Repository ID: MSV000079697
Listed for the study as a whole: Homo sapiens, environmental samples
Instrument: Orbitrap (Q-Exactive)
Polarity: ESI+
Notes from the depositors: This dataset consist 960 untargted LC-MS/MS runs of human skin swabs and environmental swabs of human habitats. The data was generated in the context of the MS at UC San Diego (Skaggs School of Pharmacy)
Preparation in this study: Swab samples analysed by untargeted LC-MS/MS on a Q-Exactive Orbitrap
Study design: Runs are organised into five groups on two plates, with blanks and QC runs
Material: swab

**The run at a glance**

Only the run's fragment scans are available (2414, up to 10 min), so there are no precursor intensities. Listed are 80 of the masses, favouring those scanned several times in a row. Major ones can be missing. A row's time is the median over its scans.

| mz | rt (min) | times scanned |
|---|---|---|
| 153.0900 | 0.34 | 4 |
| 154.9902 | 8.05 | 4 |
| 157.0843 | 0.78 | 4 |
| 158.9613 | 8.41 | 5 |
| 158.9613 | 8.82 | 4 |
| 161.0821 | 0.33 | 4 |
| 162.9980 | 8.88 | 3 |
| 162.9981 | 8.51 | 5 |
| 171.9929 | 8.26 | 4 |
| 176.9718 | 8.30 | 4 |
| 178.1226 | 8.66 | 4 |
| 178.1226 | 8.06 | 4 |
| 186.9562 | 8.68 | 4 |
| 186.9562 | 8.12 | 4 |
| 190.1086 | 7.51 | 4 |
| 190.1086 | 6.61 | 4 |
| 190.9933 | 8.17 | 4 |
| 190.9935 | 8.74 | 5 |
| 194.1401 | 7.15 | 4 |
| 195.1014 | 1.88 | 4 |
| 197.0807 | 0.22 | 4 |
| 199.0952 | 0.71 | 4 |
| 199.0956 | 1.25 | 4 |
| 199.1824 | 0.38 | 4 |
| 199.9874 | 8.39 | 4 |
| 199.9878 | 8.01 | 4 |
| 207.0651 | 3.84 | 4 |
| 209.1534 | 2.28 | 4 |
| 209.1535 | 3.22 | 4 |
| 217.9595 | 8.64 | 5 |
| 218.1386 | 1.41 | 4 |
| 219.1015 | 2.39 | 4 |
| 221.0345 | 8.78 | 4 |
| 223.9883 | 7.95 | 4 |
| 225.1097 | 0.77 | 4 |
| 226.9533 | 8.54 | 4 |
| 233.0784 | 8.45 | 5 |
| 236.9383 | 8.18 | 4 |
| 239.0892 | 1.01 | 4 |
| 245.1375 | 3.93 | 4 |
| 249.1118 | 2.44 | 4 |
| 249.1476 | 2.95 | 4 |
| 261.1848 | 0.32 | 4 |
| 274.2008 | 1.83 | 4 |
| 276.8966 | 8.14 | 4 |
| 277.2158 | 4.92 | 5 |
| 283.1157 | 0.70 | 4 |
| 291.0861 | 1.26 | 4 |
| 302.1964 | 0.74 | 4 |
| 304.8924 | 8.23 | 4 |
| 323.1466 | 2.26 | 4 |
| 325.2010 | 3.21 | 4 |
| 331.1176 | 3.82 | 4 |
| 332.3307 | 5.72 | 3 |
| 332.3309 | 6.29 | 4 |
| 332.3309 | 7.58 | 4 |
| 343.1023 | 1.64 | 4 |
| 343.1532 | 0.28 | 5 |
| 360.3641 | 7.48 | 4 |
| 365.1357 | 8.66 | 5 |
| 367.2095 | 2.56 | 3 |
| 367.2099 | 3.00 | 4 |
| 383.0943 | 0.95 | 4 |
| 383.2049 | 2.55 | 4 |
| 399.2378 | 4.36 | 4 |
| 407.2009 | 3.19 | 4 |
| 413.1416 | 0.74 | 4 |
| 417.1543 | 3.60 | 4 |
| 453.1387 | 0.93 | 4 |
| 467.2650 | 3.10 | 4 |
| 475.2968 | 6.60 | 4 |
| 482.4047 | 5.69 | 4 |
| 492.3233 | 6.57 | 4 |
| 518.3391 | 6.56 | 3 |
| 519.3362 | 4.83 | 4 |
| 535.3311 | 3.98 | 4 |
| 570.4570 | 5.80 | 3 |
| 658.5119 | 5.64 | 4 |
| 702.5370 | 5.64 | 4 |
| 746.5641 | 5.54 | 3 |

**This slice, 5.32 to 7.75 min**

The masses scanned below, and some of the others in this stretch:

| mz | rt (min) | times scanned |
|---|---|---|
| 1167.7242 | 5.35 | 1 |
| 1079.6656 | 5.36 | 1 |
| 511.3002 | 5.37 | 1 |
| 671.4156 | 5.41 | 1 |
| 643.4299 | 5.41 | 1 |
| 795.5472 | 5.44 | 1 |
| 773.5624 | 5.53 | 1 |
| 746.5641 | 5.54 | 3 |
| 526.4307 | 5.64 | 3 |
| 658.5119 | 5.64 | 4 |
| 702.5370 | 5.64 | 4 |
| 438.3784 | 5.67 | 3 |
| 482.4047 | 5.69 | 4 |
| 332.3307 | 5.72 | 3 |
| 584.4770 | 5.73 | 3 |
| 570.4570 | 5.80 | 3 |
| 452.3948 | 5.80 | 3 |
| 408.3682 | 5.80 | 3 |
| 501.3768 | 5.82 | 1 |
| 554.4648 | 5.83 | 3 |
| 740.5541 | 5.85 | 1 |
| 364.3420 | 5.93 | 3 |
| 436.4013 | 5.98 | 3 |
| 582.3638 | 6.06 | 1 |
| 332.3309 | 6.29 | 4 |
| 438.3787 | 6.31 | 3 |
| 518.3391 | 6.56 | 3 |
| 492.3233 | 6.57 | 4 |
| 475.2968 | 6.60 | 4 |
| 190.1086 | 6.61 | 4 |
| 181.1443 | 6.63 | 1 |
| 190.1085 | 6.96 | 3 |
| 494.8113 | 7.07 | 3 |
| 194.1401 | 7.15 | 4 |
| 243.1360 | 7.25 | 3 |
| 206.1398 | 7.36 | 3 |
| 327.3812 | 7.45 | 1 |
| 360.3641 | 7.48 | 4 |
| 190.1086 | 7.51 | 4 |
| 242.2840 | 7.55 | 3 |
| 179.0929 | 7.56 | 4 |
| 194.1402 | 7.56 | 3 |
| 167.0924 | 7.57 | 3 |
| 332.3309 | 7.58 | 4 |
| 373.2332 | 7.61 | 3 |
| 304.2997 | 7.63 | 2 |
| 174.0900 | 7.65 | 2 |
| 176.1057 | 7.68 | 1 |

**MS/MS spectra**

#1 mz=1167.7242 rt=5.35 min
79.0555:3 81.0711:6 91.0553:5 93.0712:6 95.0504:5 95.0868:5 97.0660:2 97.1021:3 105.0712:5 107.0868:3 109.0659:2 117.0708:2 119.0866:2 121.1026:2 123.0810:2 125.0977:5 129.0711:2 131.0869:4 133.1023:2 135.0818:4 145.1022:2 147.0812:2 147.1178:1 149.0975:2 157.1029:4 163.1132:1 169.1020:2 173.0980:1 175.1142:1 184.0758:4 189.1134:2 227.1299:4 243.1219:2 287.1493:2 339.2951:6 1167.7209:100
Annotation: Low-mass fragments fit 169.1020 C13H13+, 147.1178 C11H15+.

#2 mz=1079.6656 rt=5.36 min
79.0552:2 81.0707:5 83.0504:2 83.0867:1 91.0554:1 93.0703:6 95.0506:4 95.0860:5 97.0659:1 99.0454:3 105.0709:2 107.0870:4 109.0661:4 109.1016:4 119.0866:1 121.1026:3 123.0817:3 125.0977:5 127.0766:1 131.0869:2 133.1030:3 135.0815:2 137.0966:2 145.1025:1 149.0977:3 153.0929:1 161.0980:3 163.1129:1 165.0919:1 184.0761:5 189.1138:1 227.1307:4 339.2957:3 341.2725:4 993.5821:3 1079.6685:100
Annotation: Low-mass fragments fit 165.0919 C10H13O2+, 137.0966 C9H13O+, 109.1016 C8H13+, 95.0860 C7H11+, 93.0703 C7H9+, 81.0707 C6H9+.

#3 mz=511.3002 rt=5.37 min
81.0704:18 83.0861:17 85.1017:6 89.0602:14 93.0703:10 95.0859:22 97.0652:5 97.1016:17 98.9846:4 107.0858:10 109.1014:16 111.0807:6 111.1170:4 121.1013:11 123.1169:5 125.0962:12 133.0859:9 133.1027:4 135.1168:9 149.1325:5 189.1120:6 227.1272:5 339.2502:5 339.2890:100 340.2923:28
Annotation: Low-mass fragments fit 149.1325 C11H17+, 135.1168 C10H15+, 111.0807 C7H11O+, 109.1014 C8H13+, 107.0858 C8H11+, 97.1016 C7H13+, 95.0859 C7H11+, 93.0703 C7H9+, 89.0602 C4H9O2+, 85.1017 C6H13+, 83.0861 C6H11+, 81.0704 C6H9+. Formula candidates: C26H43N2O8+ 0.44.

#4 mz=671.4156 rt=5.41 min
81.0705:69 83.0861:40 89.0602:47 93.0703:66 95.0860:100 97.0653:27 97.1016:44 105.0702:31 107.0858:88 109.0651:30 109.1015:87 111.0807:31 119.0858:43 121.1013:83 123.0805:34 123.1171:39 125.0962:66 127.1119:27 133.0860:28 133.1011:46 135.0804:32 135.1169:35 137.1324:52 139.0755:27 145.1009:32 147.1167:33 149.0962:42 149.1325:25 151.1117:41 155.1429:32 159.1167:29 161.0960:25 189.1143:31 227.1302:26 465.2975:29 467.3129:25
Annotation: Formula candidates: C39H59O9+ 0.60. The first would be C39H58O9 as [M+H]+. Under C39H59O9+: fragment formulas: 161.0960 C11H13O+, 159.1167 C12H15+, 155.1429 C10H19O+, 151.1117 C10H15O+, 149.1325 C11H17+, 147.1167 C11H15+, 145.1009 C11H13+, 139.0755 C8H11O2+, 137.1324 C10H17+, 135.1169 C10H15+, 127.1119 C8H15O+, 123.1171 C9H15+, 119.0858 C9H11+, 111.0807 C7H11O+, 109.1015 C8H13+, 109.0651 C7H9O+, 107.0858 C8H11+, 105.0702 C8H9+, 97.1016 C7H13+, 97.0653 C6H9O+, 95.0860 C7H11+, 93.0703 C7H9+, 83.0861 C6H11+, 81.0705 C6H9+.

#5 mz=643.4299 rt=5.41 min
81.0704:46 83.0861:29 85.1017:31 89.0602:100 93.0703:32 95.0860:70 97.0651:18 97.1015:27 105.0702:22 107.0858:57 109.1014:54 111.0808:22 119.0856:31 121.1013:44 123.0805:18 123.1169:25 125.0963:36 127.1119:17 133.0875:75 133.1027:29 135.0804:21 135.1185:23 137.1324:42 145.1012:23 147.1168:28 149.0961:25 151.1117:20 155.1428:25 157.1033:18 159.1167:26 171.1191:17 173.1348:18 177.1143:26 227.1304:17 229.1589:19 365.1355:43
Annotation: Low-mass fragments fit 159.1167 C12H15+, 147.1168 C11H15+, 145.1012 C11H13+, 137.1324 C10H17+, 127.1119 C8H15O+, 123.1169 C9H15+, 119.0856 C9H11+, 111.0808 C7H11O+, 109.1014 C8H13+, 107.0858 C8H11+, 105.0702 C8H9+, 97.1015 C7H13+, 97.0651 C6H9O+, 95.0860 C7H11+, 93.0703 C7H9+, 89.0602 C4H9O2+, 85.1017 C6H13+, 83.0861 C6H11+, 81.0704 C6H9+.

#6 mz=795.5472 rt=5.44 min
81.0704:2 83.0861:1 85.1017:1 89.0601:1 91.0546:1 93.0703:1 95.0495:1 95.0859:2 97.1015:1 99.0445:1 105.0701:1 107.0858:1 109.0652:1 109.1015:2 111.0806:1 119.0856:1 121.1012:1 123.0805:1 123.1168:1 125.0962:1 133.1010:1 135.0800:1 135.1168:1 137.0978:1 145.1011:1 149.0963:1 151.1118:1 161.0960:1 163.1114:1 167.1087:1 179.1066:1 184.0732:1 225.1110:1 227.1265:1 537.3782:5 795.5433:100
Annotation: Tentative composition C39H80NaO14+. This ion alone may not settle the call.
Assigned peaks:
795.5433 C39H80NaO14+ (precursor)
227.1265 C10H20NaO4+
179.1066 C11H15O2+
163.1114 C11H15O+
161.0960 C11H13O+
151.1118 C10H15O+
145.1011 C11H13+
135.1168 C10H15+
123.1168 C9H15+
119.0856 C9H11+
111.0806 C7H11O+
109.1015 C8H13+
109.0652 C7H9O+
107.0858 C8H11+
105.0701 C8H9+
99.0445 C5H7O2+
97.1015 C7H13+
95.0859 C7H11+
95.0495 C6H7O+
93.0703 C7H9+
91.0546 C7H7+
89.0601 C4H9O2+
85.1017 C6H13+
83.0861 C6H11+
81.0704 C6H9+

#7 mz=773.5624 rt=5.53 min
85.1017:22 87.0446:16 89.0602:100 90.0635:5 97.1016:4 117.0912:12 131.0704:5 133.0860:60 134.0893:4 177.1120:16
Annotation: Tentative composition C39H81O14+. This ion alone may not settle the call.
Assigned peaks:
177.1120 C8H17O4+
131.0704 C6H11O3+
117.0912 C6H13O2+
97.1016 C7H13+
89.0602 C4H9O2+
87.0446 C4H7O2+
85.1017 C6H13+

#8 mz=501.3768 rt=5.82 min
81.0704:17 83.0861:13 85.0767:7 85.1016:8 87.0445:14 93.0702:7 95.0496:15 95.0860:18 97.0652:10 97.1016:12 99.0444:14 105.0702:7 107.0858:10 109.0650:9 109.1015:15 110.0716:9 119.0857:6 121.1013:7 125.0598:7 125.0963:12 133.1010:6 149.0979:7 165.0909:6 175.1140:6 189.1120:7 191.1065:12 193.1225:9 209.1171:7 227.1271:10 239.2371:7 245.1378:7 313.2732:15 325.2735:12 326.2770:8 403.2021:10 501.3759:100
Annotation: Tentative composition C28H53O7+.
Assigned peaks:
501.3759 C28H53O7+ (precursor)
325.2735 C20H37O3+
313.2732 C19H37O3+
245.1378 C12H21O5+
239.2371 C16H31O+
227.1271 C12H19O4+
209.1171 C12H17O3+
193.1225 C12H17O2+
191.1065 C12H15O2+
189.1120 C9H17O4+
165.0909 C10H13O2+
125.0598 C7H9O2+
119.0857 C9H11+
109.1015 C8H13+
109.0650 C7H9O+
107.0858 C8H11+
105.0702 C8H9+
99.0444 C5H7O2+
97.1016 C7H13+
97.0652 C6H9O+
95.0860 C7H11+
95.0496 C6H7O+
93.0702 C7H9+
87.0445 C4H7O2+
85.1016 C6H13+
83.0861 C6H11+
81.0704 C6H9+

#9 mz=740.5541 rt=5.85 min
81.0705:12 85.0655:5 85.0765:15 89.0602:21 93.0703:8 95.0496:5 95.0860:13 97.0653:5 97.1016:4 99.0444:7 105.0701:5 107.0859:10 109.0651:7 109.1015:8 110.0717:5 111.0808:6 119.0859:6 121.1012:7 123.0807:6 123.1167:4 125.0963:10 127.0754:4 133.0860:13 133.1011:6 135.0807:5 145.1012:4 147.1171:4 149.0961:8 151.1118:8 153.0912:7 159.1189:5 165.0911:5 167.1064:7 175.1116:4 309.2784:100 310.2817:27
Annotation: Tentative composition C38H78NO12+. A better scan would help confirm this.
Assigned peaks:
309.2784 C20H37O2+
175.1116 C12H15O+
167.1064 C10H15O2+
165.0911 C10H13O2+
151.1118 C10H15O+
147.1171 C11H15+
145.1012 C11H13+
127.0754 C7H11O2+
123.1167 C9H15+
119.0859 C9H11+
111.0808 C7H11O+
109.1015 C8H13+
109.0651 C7H9O+
107.0859 C8H11+
105.0701 C8H9+
99.0444 C5H7O2+
97.1016 C7H13+
97.0653 C6H9O+
95.0860 C7H11+
95.0496 C6H7O+
93.0703 C7H9+
89.0602 C4H9O2+
85.0655 C5H9O+
81.0705 C6H9+
Candidates for C38H74O12 [M+NH4]+, with the chance of each:
14% CCCCCCCCC=CCCCCCCCC(=O)OCCOCCOCCOCCOCCOCCOCCOCCOCCOCCO (in silico)
86% not listed

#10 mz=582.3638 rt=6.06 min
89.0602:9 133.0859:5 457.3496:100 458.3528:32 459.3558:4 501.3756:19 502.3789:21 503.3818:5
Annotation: Low-mass fragments fit 89.0602 C4H9O2+.

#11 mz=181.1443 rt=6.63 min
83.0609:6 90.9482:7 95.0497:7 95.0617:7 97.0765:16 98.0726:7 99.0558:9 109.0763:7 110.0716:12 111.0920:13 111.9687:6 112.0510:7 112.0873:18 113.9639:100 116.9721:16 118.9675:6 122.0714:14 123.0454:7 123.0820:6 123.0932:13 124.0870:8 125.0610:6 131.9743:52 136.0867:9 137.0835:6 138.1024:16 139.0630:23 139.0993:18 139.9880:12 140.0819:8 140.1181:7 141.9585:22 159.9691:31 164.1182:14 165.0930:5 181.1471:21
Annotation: Tentative composition C9H17N4+. The call may need more than this one scan. Some main peaks are unassigned, so the spectrum may be mixed.

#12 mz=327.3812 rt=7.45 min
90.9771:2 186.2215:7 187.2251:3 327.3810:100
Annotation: [M]+ of C22H48N; probably Didecyl-dimethylammonium, CCCCCCCCCC[N+](C)(C)CCCCCCCCCC or a near isomer. The selected precursor is its M+1 isotope peak.

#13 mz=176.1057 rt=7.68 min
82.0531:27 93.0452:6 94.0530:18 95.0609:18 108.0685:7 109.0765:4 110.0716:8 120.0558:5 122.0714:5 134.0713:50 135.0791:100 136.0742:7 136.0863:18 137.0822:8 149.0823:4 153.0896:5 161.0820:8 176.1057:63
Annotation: Tentative composition C11H14NO+. A better scan would help confirm this.

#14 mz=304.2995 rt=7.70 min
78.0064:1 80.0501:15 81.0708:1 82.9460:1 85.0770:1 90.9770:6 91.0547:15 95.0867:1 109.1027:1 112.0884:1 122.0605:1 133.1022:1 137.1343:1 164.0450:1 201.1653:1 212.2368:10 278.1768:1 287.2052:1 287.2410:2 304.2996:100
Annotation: The ion is C21H38N+. A better scan would help confirm this.
Assigned peaks:
304.2996 C21H38N+ (precursor)
212.2368 C14H30N+ (loss of C7H8)
91.0547 C7H7+
81.0708 C6H9+
80.0501 C5H6N+

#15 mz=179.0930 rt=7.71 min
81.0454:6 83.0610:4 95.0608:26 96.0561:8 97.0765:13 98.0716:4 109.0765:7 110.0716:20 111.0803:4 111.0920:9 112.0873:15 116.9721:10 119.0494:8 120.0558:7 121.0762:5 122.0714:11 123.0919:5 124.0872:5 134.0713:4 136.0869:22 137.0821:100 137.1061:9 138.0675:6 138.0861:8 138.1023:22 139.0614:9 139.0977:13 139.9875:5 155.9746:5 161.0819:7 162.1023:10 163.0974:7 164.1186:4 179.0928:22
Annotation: Likely formula C8H10N4O ([M+H]+, ion C8H11N4O+).
Assigned peaks:
179.0928 C8H11N4O+ (precursor)
161.0819 C8H9N4+ (loss of H2O)
139.0614 C5H7N4O+ (loss of C3H4)
137.0821 C6H9N4+ (loss of C2H2O)
136.0869 C7H10N3+ (loss of HNCO)
134.0713 C7H8N3+ (loss of CH3NO)
124.0872 C6H10N3+ (loss of C2HNO)
122.0714 C6H8N3+ (loss of C2H3NO)
121.0762 C7H9N2+ (loss of CH2N2O)
120.0558 C6H6N3+ (loss of C2H5NO)
112.0873 C5H10N3+ (loss of C3HNO)
111.0920 C6H11N2+ (loss of C2N2O)
110.0716 C5H8N3+ (loss of C3H3NO)
109.0765 C6H9N2+ (loss of C2H2N2O)
98.0716 C4H8N3+ (loss of C4H3NO)
97.0765 C5H9N2+ (loss of C3H2N2O)
96.0561 C4H6N3+ (loss of C4H5NO)
95.0608 C5H7N2+ (loss of C3H4N2O)
83.0610 C4H7N2+ (loss of C4H4N2O)
81.0454 C4H5N2+ (loss of C4H6N2O)

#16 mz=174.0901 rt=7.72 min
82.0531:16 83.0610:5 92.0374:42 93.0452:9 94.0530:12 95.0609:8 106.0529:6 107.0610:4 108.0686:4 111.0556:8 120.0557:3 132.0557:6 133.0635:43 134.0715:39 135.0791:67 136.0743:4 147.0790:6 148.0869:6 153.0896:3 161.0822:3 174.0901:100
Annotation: Low-mass fragments fit 132.0557 C7H6N3+, 120.0557 C6H6N3+, 107.0610 C6H7N2+.

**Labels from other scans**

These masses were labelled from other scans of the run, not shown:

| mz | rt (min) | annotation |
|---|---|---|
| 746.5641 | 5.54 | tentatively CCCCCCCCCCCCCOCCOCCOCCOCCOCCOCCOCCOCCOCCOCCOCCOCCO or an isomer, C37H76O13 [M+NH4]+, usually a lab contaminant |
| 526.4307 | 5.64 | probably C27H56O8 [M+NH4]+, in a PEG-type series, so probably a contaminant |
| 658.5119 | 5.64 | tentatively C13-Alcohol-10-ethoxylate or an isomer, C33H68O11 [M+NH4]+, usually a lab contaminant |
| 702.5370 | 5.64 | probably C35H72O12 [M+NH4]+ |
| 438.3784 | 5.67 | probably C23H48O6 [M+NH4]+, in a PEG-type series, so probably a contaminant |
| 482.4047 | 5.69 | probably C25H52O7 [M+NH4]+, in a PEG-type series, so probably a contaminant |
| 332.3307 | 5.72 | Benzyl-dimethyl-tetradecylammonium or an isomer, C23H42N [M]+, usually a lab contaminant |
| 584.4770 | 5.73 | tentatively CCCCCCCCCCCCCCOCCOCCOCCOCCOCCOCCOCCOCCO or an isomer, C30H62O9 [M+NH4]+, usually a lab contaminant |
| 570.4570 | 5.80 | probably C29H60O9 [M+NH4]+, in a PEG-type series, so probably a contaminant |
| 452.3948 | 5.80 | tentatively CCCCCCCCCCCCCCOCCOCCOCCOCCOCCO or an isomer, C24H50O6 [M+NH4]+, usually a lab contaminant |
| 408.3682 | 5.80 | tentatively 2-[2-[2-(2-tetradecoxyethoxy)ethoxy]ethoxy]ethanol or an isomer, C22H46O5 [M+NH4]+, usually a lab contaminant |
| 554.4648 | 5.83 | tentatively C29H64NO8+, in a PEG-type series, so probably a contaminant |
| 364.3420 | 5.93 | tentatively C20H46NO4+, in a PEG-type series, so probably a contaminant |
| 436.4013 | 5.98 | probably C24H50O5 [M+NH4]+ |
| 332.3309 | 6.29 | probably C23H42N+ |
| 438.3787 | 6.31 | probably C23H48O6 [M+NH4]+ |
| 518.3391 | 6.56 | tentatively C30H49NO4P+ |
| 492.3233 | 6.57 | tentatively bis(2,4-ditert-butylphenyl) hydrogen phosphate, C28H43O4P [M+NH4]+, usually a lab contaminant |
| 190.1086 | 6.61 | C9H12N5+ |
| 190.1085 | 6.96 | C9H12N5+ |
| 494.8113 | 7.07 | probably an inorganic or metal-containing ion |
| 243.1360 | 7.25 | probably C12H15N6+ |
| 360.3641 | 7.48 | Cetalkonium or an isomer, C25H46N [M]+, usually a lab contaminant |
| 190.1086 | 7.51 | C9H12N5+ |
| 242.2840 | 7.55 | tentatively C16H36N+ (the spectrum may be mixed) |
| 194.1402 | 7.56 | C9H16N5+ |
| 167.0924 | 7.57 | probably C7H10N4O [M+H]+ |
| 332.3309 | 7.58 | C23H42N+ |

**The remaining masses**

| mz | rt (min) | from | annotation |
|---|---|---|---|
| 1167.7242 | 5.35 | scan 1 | unknown |
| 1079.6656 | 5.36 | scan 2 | unknown |
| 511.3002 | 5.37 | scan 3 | unknown |
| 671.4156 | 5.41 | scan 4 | unknown |
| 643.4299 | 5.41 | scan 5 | unknown |
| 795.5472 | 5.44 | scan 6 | tentatively C39H80NaO14+ |
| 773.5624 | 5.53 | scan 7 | tentatively C39H81O14+ |
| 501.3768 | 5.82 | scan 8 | tentatively C28H53O7+ |
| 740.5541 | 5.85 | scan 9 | tentatively C38H78NO12+ |
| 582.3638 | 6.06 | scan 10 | unknown |
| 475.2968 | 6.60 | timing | probably [M+H]+ of the molecule that gives 492.3233 (C28H43O4P), usually a lab contaminant |
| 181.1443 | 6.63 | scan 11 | tentatively C9H17N4+ (the spectrum may be mixed) |
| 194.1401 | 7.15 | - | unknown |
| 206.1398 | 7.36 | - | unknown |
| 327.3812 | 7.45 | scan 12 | perhaps an isotope peak of C22H48N+ |
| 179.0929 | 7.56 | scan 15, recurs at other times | probably C8H10N4O [M+H]+ (perhaps background, or a peak's tail) |
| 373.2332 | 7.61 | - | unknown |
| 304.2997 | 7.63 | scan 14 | probably C21H38N+ |
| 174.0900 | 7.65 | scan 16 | unknown |
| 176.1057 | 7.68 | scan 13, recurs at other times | tentatively C11H14NO+ (perhaps background, or a peak's tail) |

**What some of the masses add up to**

- At 6.57 min, 2 masses probably come from one molecule, tentatively bis(2,4-ditert-butylphenyl) hydrogen phosphate (C28H43O4P), usually a lab contaminant: 492.3233 [M+NH4]+ and 475.2968 [M+H]+.